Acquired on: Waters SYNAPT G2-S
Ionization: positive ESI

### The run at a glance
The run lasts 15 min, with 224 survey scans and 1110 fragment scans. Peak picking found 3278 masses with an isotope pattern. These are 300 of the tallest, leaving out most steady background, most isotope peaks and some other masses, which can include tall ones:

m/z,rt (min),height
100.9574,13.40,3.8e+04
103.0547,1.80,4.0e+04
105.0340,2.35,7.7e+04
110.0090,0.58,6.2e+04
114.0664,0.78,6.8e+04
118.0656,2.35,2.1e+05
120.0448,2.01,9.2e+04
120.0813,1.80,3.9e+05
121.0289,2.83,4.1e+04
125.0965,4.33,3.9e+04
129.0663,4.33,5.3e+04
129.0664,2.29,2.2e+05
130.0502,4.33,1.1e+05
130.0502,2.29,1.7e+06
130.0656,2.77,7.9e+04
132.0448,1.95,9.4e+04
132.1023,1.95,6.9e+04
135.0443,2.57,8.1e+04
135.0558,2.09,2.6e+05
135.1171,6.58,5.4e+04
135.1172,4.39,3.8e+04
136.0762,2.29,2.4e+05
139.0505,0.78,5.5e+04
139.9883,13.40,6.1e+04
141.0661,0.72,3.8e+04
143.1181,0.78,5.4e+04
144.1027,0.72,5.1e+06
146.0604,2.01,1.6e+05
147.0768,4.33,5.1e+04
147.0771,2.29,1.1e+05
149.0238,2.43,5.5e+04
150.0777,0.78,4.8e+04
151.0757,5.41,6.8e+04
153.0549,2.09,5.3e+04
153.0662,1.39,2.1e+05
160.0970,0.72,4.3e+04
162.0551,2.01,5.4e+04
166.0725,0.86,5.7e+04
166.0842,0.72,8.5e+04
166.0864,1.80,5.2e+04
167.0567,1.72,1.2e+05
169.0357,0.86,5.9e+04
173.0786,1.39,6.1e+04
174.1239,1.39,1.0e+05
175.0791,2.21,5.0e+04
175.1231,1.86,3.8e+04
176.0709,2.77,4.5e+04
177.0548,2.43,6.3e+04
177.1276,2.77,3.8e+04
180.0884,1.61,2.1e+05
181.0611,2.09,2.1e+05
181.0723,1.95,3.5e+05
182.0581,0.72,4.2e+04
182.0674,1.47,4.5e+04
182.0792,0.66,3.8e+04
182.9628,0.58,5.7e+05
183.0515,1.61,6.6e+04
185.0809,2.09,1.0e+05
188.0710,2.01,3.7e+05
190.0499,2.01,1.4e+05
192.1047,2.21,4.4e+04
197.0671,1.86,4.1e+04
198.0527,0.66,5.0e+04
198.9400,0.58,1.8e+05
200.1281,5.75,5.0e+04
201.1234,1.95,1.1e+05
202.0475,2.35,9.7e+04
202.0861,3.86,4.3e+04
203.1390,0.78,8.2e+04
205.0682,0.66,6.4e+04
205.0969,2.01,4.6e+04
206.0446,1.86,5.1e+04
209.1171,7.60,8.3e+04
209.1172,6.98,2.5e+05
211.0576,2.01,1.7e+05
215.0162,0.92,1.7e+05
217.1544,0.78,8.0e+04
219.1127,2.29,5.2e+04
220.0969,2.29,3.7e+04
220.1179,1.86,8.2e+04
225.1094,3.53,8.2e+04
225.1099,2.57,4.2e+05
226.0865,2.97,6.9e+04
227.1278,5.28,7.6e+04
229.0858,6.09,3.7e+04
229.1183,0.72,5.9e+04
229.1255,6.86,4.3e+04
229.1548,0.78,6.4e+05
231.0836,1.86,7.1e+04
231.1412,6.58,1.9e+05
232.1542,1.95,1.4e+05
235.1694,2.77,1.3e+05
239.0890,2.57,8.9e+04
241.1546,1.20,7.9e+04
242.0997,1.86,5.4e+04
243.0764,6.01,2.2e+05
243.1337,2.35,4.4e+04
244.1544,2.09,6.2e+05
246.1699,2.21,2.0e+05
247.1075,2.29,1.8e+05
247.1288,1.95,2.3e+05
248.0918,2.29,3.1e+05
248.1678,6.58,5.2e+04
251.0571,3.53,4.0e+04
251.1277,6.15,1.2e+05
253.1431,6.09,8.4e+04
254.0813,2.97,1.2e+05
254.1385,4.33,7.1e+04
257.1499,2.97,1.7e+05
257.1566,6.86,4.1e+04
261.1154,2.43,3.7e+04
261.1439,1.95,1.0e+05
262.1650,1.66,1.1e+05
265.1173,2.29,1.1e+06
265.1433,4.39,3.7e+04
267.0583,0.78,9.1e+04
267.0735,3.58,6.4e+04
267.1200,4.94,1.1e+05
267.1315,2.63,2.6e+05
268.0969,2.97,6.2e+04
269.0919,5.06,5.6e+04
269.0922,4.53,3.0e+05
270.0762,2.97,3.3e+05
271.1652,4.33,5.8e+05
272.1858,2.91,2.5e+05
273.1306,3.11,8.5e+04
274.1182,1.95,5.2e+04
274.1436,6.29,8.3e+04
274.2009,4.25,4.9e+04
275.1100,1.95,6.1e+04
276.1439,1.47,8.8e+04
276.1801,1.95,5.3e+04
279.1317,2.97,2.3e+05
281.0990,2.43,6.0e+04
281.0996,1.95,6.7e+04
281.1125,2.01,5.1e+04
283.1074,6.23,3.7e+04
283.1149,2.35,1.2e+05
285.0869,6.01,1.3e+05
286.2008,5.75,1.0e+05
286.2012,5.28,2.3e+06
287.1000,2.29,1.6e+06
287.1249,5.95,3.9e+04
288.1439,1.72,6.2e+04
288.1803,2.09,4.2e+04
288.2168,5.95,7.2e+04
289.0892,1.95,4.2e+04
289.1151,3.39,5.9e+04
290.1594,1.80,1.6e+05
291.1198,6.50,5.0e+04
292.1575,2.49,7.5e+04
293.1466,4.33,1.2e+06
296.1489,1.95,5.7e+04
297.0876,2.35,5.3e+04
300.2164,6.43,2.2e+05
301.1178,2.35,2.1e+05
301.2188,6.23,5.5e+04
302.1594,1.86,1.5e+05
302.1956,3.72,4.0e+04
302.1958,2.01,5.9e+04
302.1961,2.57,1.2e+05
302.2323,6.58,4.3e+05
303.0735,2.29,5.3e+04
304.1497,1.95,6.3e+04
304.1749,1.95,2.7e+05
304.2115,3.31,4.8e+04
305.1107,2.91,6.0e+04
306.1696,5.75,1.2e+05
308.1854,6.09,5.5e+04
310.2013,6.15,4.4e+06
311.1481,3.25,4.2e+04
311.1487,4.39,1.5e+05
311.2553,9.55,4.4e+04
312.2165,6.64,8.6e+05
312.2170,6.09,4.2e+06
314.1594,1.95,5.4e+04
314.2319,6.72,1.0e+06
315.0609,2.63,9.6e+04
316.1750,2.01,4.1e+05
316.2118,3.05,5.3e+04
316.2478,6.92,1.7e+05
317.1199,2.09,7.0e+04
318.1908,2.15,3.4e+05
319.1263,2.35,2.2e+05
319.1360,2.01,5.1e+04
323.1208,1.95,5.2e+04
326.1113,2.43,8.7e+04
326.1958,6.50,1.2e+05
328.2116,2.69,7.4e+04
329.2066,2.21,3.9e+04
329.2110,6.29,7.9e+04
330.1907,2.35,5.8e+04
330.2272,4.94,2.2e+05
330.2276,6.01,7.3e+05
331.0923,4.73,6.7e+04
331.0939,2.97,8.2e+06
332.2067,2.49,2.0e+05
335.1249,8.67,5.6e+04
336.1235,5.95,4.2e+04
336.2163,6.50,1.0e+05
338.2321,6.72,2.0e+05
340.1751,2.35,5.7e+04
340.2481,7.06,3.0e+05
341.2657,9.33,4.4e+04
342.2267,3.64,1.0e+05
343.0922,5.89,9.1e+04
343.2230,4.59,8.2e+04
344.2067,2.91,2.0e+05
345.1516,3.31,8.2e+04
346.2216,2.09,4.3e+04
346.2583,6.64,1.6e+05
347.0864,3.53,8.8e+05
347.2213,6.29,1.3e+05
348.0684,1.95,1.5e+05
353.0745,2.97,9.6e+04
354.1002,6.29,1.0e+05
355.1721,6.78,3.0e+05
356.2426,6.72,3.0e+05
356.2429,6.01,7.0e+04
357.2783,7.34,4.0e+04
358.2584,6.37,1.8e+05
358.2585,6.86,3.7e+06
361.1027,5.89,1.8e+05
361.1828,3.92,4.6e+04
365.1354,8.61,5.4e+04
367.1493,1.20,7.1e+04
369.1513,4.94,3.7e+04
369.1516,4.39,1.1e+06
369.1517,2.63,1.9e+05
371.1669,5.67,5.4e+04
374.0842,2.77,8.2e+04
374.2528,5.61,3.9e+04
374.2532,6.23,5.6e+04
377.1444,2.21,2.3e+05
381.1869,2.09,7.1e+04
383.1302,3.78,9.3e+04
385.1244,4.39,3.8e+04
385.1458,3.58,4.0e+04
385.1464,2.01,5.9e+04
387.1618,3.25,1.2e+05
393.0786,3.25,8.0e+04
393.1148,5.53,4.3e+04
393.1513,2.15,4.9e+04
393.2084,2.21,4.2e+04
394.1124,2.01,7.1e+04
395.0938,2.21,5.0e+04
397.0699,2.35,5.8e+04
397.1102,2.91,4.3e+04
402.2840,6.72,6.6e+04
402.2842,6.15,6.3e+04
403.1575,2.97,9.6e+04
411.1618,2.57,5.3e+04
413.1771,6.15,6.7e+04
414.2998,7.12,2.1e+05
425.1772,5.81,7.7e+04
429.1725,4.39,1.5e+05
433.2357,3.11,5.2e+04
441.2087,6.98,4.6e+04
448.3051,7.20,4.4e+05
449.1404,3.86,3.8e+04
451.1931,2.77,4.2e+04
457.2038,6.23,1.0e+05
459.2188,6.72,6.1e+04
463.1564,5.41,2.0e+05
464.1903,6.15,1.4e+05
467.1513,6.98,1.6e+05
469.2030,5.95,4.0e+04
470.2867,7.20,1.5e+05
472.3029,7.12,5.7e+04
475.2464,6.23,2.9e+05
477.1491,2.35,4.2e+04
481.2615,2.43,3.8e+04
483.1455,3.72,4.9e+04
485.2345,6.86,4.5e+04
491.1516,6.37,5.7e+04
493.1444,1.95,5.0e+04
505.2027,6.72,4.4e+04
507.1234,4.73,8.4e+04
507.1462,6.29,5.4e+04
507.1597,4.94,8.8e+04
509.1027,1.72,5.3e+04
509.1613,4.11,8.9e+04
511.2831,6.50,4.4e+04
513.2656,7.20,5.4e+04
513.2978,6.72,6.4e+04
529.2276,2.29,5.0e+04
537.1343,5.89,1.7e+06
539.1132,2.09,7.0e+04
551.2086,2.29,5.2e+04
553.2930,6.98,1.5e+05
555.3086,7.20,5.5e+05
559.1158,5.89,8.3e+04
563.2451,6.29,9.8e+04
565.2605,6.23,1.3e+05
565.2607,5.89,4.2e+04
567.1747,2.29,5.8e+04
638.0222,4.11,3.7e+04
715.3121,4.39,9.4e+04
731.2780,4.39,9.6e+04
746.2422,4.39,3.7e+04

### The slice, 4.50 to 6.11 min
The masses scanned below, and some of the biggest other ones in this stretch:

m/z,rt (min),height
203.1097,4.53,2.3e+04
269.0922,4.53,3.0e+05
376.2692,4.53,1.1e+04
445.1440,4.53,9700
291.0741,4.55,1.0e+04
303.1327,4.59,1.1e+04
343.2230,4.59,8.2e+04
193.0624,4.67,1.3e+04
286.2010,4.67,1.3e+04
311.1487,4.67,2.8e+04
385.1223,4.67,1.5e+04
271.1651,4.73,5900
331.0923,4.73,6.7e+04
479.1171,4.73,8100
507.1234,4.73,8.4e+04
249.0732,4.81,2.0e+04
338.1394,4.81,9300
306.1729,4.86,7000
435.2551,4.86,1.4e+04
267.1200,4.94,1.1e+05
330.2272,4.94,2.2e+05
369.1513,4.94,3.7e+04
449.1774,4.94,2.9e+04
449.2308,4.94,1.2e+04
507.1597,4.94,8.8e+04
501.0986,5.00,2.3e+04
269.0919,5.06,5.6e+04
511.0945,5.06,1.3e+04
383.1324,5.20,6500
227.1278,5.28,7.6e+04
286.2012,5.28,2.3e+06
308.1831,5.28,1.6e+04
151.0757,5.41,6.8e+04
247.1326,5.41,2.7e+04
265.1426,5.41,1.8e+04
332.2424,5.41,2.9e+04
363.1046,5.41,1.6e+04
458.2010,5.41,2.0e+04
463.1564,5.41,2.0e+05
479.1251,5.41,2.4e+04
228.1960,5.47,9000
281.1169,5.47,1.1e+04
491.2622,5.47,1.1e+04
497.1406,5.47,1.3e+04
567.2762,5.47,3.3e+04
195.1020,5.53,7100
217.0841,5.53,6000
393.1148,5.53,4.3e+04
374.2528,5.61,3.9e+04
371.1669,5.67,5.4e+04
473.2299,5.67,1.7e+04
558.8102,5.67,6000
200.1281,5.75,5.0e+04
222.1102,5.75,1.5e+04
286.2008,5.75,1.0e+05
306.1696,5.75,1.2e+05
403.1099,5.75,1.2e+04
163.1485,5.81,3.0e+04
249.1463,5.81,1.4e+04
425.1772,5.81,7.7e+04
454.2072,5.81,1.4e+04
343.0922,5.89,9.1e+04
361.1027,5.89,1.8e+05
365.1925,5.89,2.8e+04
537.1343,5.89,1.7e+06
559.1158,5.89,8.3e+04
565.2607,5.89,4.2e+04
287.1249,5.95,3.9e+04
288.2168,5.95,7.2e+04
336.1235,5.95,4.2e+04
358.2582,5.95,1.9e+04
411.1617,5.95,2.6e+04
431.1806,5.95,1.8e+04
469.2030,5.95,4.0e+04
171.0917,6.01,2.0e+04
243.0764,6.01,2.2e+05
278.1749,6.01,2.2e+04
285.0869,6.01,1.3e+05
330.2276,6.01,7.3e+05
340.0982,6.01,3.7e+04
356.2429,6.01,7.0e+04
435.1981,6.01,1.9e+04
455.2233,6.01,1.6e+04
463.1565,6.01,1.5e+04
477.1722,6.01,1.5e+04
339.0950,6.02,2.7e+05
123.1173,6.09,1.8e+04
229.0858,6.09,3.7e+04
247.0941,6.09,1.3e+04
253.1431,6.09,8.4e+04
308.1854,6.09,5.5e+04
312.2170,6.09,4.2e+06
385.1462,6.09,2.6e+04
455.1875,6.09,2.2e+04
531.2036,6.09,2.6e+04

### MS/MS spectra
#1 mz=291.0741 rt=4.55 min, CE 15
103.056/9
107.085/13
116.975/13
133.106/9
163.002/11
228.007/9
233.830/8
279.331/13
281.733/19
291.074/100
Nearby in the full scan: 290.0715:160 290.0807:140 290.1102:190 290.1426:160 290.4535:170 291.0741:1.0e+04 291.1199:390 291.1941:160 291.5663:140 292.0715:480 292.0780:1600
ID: Ion formula C15H12N2NaO3+; adduct and structure open. Another ion of the same compound would help confirm this.

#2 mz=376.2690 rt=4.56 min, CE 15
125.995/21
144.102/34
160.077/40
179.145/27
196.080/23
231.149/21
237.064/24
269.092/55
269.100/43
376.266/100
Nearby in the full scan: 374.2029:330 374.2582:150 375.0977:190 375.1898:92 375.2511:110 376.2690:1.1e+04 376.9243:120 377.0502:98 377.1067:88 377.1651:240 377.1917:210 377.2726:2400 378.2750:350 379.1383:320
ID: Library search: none. No confident formula.

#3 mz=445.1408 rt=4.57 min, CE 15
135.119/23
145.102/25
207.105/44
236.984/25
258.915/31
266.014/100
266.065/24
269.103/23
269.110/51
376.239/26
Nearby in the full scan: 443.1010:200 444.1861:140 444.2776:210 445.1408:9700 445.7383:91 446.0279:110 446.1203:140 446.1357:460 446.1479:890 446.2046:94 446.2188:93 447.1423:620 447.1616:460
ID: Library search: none. No confident formula. Neutral losses: C6H8O6 to 269.110. Low-mass fragments fit 145.102 C11H13+.

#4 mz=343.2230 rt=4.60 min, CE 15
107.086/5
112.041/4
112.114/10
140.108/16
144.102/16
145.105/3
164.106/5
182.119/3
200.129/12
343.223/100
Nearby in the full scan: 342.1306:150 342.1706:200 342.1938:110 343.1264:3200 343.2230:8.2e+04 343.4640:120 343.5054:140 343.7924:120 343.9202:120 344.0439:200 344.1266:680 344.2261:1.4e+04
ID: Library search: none. Formula candidates: C17H31N2O5+, score 0.30. Low-mass fragments fit 140.108 C8H14NO+, 107.086 C8H11+.

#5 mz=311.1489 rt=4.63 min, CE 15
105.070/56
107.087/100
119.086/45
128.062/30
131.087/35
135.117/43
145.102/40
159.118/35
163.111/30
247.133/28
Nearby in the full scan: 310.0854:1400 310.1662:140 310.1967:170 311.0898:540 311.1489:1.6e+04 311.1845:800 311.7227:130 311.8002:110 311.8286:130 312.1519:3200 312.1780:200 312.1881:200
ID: C16H23O6+; most likely C16H22O6 as [M+H]+. No structure assigned. Estimated probability 0.88.
Annotated peaks: 247.133 C15H19O3+ (CH2O2 + H2O lost); 163.111 C11H15O+; 159.118 C12H15+; 145.102 C11H13+; 135.117 C10H15+; 131.087 C10H11+; 119.086 C9H11+; 107.087 C8H11+; 105.070 C8H9+

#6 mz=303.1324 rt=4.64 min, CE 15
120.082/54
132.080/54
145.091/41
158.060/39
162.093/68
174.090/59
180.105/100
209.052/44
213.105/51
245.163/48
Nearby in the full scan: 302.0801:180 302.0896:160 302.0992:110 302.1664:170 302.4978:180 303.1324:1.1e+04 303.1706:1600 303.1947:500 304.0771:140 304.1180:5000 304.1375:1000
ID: Ion formula probably C14H20N2NaO4+. Another ion of the same compound would help confirm this. Some main peaks are unassigned, so the spectrum may be mixed.

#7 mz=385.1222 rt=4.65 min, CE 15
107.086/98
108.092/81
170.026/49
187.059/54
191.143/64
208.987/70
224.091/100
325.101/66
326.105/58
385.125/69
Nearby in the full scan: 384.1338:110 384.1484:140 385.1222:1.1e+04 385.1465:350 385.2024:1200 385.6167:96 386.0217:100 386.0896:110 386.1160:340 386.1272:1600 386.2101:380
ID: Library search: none. No confident formula. Neutral losses: C2H4O2 to 325.101. Low-mass fragments fit 107.086 C8H11+.

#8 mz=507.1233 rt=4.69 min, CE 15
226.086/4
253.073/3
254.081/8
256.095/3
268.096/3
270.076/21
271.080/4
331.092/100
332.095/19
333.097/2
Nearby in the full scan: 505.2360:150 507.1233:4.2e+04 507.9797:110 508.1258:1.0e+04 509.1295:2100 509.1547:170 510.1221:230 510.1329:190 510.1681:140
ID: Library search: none. Formula candidates: C22H23N2O12+, score 0.25. Neutral losses: C6H8O6 to 331.092.

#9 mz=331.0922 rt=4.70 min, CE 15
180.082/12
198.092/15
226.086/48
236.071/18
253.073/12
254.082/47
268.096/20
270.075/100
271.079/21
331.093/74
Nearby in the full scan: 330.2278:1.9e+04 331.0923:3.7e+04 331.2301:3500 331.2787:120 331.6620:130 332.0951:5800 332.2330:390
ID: Tentatively COC(=O)c1c(C)nc(C)c(C(=O)O)c1-c1ccccc1[N+](=O)[O-] or a related isomer (C16H14N2O6, [M+H]+). Estimated probability 0.52.
Annotated peaks: 331.093 C16H15N2O6+ precursor; 270.075 C15H12NO4+ (CH3NO2 lost); 254.082 C15H12NO3+ (CH3NO3 lost); 253.073 C12H13O6+ (C4H2N2 lost); 236.071 C15H10NO2+ (CH5NO4 lost); 226.086 C14H12NO2+; 198.092 C13H12NO+; 180.082 C13H10N+
Structure candidates for C16H14N2O6 [M+H]+, most likely first: 0.41 COC(=O)c1c(C)nc(C)c(C(=O)O)c1-c1ccccc1[N+](=O)[O-]; 0.59 something else

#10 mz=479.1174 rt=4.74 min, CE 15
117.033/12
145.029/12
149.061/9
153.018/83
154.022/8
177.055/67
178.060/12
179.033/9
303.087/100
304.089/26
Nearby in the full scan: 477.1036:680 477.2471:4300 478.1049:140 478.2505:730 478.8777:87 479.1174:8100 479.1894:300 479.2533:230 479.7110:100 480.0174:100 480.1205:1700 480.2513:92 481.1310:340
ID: Ion formula C22H23O12+; adduct and structure open. Estimated probability 1.00. Class: Flavonoids.
Annotated peaks: 303.087 C16H15O6+; 179.033 C9H7O4+; 177.055 C10H9O3+; 153.018 C7H5O4+; 149.061 C9H9O2+; 145.029 C9H5O2+; 117.033 C8H5O+

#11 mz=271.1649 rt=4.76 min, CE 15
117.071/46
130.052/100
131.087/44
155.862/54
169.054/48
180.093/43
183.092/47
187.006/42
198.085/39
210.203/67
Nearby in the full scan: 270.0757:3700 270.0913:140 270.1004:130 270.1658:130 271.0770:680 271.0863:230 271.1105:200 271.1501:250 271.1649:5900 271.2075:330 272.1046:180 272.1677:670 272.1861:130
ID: Ion formula probably C13H23N2O4+. Another ion of the same compound would help confirm this. Some main peaks are unassigned, so the spectrum may be mixed.

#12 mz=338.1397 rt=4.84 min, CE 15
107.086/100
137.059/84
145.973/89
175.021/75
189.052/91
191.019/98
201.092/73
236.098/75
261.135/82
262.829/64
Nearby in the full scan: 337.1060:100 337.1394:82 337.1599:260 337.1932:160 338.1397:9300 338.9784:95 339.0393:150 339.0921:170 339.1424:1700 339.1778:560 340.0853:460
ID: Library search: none. No confident formula. Low-mass fragments fit 107.086 C8H11+.

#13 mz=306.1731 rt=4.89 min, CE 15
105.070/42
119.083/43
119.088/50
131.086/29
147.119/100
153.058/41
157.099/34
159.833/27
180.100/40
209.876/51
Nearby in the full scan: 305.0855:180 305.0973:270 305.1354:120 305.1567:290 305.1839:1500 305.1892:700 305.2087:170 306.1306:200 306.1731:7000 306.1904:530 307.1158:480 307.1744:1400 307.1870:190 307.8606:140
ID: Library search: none. No confident formula. Low-mass fragments fit 131.086 C10H11+, 105.070 C8H9+.

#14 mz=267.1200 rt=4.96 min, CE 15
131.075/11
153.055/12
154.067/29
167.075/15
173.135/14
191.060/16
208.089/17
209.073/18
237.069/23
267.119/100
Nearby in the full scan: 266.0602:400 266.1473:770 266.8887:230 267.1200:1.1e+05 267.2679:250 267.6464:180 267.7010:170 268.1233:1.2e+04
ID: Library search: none. No confident formula.

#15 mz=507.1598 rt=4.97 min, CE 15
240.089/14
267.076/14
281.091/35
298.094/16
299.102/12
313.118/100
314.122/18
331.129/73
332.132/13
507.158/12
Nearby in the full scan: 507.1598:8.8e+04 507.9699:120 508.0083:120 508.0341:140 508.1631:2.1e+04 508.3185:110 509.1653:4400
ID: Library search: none. Formula candidates: C23H27N2O11+, score 0.16. Neutral losses: C6H8O6 to 331.129.

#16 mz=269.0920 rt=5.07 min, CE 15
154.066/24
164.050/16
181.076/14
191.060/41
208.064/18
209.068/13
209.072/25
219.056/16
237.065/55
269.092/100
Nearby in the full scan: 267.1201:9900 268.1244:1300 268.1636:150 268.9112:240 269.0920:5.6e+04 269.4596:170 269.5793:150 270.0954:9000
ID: C15H13N2O3+; most likely C15H12N2O3 as [M+H]+. No structure assigned. Estimated probability 0.97.
Annotated peaks: 269.092 C15H13N2O3+ precursor; 237.065 C14H9N2O2+ (CH4O lost); 209.072 C13H9N2O+ (C2H4O2 lost); 191.060 C13H7N2+ (C2H6O3 lost); 181.076 C12H9N2+ (C3H4O3 lost); 154.066 C11H8N+

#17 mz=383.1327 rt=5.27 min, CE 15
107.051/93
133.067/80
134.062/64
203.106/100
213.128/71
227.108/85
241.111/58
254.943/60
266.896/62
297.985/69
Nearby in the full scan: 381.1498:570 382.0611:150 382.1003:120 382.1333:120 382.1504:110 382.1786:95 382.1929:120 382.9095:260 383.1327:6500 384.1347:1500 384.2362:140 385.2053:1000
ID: Ion formula C18H23O9+; adduct and structure open. This scan alone may not settle the call. Some main peaks are unassigned, so the spectrum may be mixed.

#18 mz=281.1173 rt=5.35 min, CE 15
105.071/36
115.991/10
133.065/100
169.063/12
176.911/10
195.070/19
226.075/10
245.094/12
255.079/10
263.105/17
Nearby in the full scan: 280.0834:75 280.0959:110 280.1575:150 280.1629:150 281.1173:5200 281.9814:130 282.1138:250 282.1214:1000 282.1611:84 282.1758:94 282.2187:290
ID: Ion formula C18H17O3+; adduct and structure open. Estimated probability 0.97.
Annotated peaks: 263.105 C18H15O2+ (H2O lost); 133.065 C9H9O+; 105.071 C8H9+

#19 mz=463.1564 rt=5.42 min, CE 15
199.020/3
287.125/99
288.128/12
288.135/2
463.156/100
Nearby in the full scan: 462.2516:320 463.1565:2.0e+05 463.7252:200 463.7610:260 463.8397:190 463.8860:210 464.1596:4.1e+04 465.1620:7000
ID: C21H28NaO10+; most likely C21H28O10 as [M+Na]+. No structure assigned. Estimated probability 0.97.
Annotated peaks: 463.156 C21H28NaO10+ precursor; 287.125 C15H20NaO4+
Structure candidates for C21H28O10 [M+Na]+, most likely first: 0.44 gamma-CEHC glucuronide, Cc1c(OC2OC(C(=O)O)C(O)C(O)C2O)cc2c(c1C)OC(C)(CCC(=O)O)CC2; 0.56 something else

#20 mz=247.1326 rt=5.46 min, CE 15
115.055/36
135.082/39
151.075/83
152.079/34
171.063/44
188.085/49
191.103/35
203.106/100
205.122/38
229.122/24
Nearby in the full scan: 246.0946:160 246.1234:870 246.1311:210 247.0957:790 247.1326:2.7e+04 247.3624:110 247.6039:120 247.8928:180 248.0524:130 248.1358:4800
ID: Ion formula C15H19O3+; adduct and structure open. Estimated probability 0.99.
Annotated peaks: 229.122 C15H17O2+ (H2O lost); 205.122 C13H17O2+ (C2H2O lost); 203.106 C13H15O2+ (C2H4O lost); 151.075 C9H11O2+ (C6H8O lost); 115.055 C9H7+

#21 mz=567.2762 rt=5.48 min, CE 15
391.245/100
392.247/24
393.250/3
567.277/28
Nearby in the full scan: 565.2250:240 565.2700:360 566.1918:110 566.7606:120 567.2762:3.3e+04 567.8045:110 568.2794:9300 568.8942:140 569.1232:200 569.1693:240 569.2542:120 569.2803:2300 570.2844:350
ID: C27H44NaO11+; most likely C27H44O11 as [M+Na]+. No structure assigned. Estimated probability 0.90.
Annotated peaks: 567.277 C27H44NaO11+ precursor; 391.245 C21H36NaO5+

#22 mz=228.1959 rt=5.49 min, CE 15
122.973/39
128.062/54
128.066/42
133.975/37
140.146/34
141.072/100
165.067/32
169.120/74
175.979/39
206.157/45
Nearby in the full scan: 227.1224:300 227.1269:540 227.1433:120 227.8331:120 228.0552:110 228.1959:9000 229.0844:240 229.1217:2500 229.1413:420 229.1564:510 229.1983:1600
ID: Ion formula probably C13H26NO2+. Some main peaks are unassigned, so the spectrum may be mixed.

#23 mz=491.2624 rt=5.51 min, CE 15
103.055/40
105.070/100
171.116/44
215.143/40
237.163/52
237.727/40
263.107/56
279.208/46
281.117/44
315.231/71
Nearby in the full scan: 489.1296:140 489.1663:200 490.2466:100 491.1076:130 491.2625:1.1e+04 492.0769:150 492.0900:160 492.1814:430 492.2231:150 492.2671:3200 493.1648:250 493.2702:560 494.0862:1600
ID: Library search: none. No confident formula. Neutral losses: C6H8O6 to 315.231. Low-mass fragments fit 105.070 C8H9+, 103.055 C8H7+.

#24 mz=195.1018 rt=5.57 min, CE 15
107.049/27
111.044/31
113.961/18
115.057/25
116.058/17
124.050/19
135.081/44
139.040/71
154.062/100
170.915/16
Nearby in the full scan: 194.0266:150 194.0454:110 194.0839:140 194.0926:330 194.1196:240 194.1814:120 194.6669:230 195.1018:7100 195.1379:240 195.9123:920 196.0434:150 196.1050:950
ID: C11H15O3+; most likely C11H14O3 as [M+H]+. No structure assigned. Estimated probability 0.78.
Annotated peaks: 139.040 C7H7O3+ (C4H8 lost); 135.081 C9H11O+ (C2H4O2 lost); 111.044 C6H7O2+ (C5H8O lost); 107.049 C7H7O+ (C4H8O2 lost)
Structure candidates for C11H14O3 [M+H]+, most likely first: 0.25 Methoxyeugenol, C=CCc1cc(OC)c(O)c(OC)c1; 0.11 2,5-Dimethoxy-4-(2-propenyl)phenol, C=CCc1cc(OC)c(O)cc1OC; 0.07 C=CCc1cc(O)c(OC)c(OC)c1; 0.57 something else

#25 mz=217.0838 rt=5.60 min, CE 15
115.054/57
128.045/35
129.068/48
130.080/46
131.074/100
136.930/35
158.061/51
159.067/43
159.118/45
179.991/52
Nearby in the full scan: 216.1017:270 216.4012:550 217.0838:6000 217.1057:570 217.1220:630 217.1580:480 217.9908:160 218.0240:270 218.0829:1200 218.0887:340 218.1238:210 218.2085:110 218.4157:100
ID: Appears at about the same time as scan 24, and together they fit one molecule, C11H14O3, as [M+H]+ there and [M+Na]+ here. The ion is then C11H14NaO3+.

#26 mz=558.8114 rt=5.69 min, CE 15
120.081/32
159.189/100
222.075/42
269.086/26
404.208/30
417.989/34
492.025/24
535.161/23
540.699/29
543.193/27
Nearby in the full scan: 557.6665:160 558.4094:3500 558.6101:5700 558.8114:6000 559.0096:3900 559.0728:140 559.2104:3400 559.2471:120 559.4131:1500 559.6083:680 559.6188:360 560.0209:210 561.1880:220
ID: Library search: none. No confident formula. Low-mass fragments fit 120.081 C8H10N+. Possible markers: 120.081 (phenylalanine immonium). The spectrum may be mixed.

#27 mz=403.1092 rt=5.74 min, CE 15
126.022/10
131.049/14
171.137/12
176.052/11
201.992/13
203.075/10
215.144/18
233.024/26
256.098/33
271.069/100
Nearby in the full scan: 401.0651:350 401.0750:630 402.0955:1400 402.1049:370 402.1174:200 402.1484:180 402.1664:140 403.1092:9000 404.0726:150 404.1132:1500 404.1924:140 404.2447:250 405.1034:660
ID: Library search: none. No confident formula. Neutral losses: C5H8O4 to 271.069.

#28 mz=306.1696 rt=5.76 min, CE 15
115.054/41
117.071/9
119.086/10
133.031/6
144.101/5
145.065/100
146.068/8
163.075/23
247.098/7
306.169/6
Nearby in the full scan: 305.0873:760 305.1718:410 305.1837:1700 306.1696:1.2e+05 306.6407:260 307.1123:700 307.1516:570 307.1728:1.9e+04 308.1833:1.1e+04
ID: Ion formula C17H24NO4+; adduct and structure open. Estimated probability 0.99.
Annotated peaks: 306.169 C17H24NO4+ precursor; 247.098 C14H15O4+ (C3H9N lost); 163.075 C10H11O2+; 145.065 C10H9O+; 144.101 C7H14NO2+; 119.086 C9H11+; 117.071 C9H9+; 115.054 C9H7+

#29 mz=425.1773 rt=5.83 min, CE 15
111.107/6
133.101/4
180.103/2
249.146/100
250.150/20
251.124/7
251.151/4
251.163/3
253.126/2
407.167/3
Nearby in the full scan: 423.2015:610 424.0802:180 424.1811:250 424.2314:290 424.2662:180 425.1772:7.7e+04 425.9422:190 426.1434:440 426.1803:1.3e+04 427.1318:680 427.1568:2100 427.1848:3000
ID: C19H30NaO9+; most likely C19H30O9 as [M+Na]+. No structure assigned. Estimated probability 0.89.
Annotated peaks: 251.124 C12H20NaO4+; 249.146 C13H22NaO3+

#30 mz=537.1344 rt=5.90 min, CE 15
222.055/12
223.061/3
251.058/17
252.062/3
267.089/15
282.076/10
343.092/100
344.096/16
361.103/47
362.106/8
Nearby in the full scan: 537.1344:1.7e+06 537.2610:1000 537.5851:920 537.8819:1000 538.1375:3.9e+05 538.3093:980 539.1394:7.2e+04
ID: C23H25N2O13+; most likely C23H24N2O13 as [M+H]+. No structure assigned. Estimated probability 0.94.
Annotated peaks: 361.103 C17H17N2O7+; 343.092 C17H15N2O6+; 282.076 C16H12NO4+; 222.055 C14H8NO2+
Structure candidates for C23H24N2O13 [M+H]+, most likely first: 0.11 COC(=O)c1c(C)nc(COC2OC(C(=O)O)C(O)C(O)C2O)c(C(=O)OC)c1-c1ccccc1[N+](=O)[O-] (in silico); 0.89 something else

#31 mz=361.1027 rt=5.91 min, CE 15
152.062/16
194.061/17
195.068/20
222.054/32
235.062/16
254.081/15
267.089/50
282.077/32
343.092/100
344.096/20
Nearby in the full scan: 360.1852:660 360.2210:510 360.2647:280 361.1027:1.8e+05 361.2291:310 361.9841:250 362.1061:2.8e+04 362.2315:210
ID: Elutes with scan 30, whose fragments include this mass, so it may be a piece formed before the scan. Without that clue: Ion formula probably C17H17N2O7+. Another ion of the same compound would help confirm this. Estimated probability 0.78.
Annotated peaks: 343.092 C17H15N2O6+ (H2O lost); 282.077 C16H12NO4+ (CH5NO3 lost); 254.081 C15H12NO3+; 222.054 C14H8NO2+; 194.061 C13H8NO+

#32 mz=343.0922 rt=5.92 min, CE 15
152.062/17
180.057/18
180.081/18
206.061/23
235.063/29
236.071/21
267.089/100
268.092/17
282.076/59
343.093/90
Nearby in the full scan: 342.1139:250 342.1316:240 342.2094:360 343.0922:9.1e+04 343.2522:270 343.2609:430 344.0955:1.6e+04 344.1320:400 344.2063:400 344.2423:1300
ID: Elutes with scan 30, whose fragments include this mass, so it may be a piece formed before the scan. Going by this scan only: C17H15N2O6+; most likely C17H14N2O6 as [M+H]+. No structure assigned. Estimated probability 0.78.
Annotated peaks: 343.093 C17H15N2O6+ precursor; 282.076 C16H12NO4+ (CH3NO2 lost); 236.071 C15H10NO2+; 206.061 C14H8NO+; 180.081 C13H10N+
Structure candidates for C17H14N2O6 [M+H]+, most likely first: 0.18 COC(=O)c1c(C)nc2c(c1-c1ccccc1[N+](=O)[O-])C(=O)OCC2; 0.82 something else

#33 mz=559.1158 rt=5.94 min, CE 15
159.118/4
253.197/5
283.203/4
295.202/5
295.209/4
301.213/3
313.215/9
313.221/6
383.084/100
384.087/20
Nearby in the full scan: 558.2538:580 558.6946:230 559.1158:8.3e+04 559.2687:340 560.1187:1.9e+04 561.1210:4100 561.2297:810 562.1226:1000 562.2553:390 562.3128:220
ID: Comes out with scan 30, and together they fit one molecule, C23H24N2O13, as [M+H]+ there and [M+Na]+ here. That would make the ion C23H24N2NaO13+.
Annotated peaks: 383.084 C17H16N2NaO7+; 159.118 C12H15+

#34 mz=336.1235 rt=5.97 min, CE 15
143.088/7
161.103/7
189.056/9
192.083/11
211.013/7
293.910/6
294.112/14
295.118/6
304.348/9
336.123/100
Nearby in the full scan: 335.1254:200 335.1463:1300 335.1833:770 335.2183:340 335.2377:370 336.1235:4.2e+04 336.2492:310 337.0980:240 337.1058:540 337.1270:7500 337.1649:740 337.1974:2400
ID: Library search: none. No confident formula. Neutral losses: C2H2O to 294.112.

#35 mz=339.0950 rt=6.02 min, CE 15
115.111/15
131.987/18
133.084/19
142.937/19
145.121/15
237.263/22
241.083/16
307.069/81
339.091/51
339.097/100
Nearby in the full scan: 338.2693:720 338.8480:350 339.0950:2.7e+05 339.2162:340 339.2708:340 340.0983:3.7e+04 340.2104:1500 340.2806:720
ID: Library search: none. No confident formula. Neutral losses: CH4O to 307.069.

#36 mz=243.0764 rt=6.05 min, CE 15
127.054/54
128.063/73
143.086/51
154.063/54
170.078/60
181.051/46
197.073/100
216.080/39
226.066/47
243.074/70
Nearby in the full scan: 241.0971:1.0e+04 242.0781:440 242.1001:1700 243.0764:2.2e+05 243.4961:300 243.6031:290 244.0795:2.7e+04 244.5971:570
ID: Ion formula probably C13H11N2O3+. Some main peaks are unassigned, so the spectrum may be mixed.

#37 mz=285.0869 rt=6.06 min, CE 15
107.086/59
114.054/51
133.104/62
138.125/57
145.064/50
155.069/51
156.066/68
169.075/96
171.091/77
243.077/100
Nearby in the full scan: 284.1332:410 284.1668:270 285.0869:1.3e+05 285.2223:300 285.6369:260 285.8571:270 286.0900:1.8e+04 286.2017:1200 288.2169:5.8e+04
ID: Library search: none. No confident formula. Neutral losses: C2H2O to 243.077. Low-mass fragments fit 107.086 C8H11+.

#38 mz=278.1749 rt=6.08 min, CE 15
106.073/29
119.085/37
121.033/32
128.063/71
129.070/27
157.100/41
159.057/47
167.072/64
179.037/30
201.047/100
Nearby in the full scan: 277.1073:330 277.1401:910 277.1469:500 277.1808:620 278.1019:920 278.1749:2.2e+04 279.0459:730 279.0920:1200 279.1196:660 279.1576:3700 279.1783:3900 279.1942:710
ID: Ion formula probably C16H24NO3+. Some main peaks are unassigned, so the spectrum may be mixed.

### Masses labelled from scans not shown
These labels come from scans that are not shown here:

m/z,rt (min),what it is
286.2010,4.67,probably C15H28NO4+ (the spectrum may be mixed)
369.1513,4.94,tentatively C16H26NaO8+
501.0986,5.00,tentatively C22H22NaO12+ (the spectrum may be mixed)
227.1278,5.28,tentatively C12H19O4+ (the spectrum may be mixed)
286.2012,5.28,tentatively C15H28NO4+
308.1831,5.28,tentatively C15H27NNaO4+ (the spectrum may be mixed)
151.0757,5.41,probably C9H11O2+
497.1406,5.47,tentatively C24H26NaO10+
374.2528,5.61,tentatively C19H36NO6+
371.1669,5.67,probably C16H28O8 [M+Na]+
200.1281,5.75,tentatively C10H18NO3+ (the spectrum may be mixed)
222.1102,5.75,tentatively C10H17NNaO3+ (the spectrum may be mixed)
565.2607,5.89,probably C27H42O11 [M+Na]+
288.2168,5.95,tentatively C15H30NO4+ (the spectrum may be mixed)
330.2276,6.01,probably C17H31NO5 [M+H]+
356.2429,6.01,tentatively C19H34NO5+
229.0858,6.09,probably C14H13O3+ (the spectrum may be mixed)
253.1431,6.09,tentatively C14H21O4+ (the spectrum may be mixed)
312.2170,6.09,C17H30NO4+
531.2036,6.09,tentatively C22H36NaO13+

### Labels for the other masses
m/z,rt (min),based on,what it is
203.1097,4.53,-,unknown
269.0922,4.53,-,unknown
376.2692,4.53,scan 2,unknown
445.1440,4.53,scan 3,unknown
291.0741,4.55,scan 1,probably C15H12N2NaO3+
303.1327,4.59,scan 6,tentatively C14H20N2NaO4+ (the spectrum may be mixed)
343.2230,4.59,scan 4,unknown
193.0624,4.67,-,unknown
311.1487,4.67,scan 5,probably C16H22O6 [M+H]+
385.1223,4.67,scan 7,unknown
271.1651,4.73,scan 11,tentatively C13H23N2O4+ (the spectrum may be mixed)
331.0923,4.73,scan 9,"tentatively COC(=O)c1c(C)nc(C)c(C(=O)O)c1-c1ccccc1[N+](=O)[O-] or an isomer, C16H14N2O6 [M+H]+"
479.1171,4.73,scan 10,C22H23O12+
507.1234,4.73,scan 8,unknown
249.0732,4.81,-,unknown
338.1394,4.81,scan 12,unknown
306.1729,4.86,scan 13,unknown
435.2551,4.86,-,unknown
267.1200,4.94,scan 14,unknown
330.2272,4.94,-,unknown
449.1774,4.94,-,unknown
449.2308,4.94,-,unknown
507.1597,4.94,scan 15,unknown
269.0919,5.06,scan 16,probably C15H12N2O3 [M+H]+
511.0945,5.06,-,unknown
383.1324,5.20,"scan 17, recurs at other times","probably C18H23O9+ (the spectrum may be mixed) (perhaps background, or a peak's tail)"
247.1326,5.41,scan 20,C15H19O3+
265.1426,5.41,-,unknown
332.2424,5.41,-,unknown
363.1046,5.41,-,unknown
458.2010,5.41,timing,probably [M+NH4]+ of the molecule that gives 463.1564 (C21H28O10)
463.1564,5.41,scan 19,probably C21H28O10 [M+Na]+
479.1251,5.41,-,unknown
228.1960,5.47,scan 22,tentatively C13H26NO2+ (the spectrum may be mixed)
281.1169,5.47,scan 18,C18H17O3+
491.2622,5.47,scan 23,unknown
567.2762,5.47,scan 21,probably C27H44O11 [M+Na]+
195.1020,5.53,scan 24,probably C11H14O3 [M+H]+
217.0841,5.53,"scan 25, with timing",probably [M+Na]+ of the molecule that gives 195.1020 (C11H14O3)
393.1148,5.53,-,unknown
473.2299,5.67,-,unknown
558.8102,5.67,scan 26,unknown
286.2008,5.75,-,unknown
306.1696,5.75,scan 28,C17H24NO4+
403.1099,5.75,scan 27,unknown
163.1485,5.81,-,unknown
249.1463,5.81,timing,probably an in-source fragment of the molecule that gives 425.1772 (C19H30O9)
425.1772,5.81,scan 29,probably C19H30O9 [M+Na]+
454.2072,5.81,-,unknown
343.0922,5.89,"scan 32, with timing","C17H15N2O6+, probably an in-source fragment of the molecule that gives 537.1343 (C23H24N2O13)"
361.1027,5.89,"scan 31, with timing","C17H17N2O7+, probably an in-source fragment of the molecule that gives 537.1343 (C23H24N2O13)"
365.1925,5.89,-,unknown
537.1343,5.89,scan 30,probably C23H24N2O13 [M+H]+
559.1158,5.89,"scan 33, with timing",probably [M+Na]+ of the molecule that gives 537.1343 (C23H24N2O13)
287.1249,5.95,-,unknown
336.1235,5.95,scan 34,unknown
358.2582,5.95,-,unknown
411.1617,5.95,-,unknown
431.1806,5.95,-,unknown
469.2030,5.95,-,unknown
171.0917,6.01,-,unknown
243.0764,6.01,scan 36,tentatively C13H11N2O3+ (the spectrum may be mixed)
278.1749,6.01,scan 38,tentatively C16H24NO3+ (the spectrum may be mixed)
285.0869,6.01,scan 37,unknown
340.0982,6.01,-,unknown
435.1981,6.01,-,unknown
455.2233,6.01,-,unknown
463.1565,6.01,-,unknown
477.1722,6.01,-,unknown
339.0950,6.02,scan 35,unknown
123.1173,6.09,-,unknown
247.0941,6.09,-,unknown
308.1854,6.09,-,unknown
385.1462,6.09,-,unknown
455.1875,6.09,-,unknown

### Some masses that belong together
- At 5.41 min, 2 masses probably come from one molecule, C21H28O10: 463.1564 [M+Na]+ and 458.2010 [M+NH4]+.
- At 5.53 min, 2 masses probably come from one molecule, C11H14O3: 195.1020 [M+H]+ and 217.0841 [M+Na]+.
- At 5.81 min, 2 masses probably come from one molecule, C19H30O9: 425.1772 [M+Na]+ and 249.1463 fragment.
- At 5.89 min, 4 masses probably come from one molecule, C23H24N2O13: 537.1343 [M+H]+, 559.1158 [M+Na]+, 343.0922 fragment and 361.1027 fragment.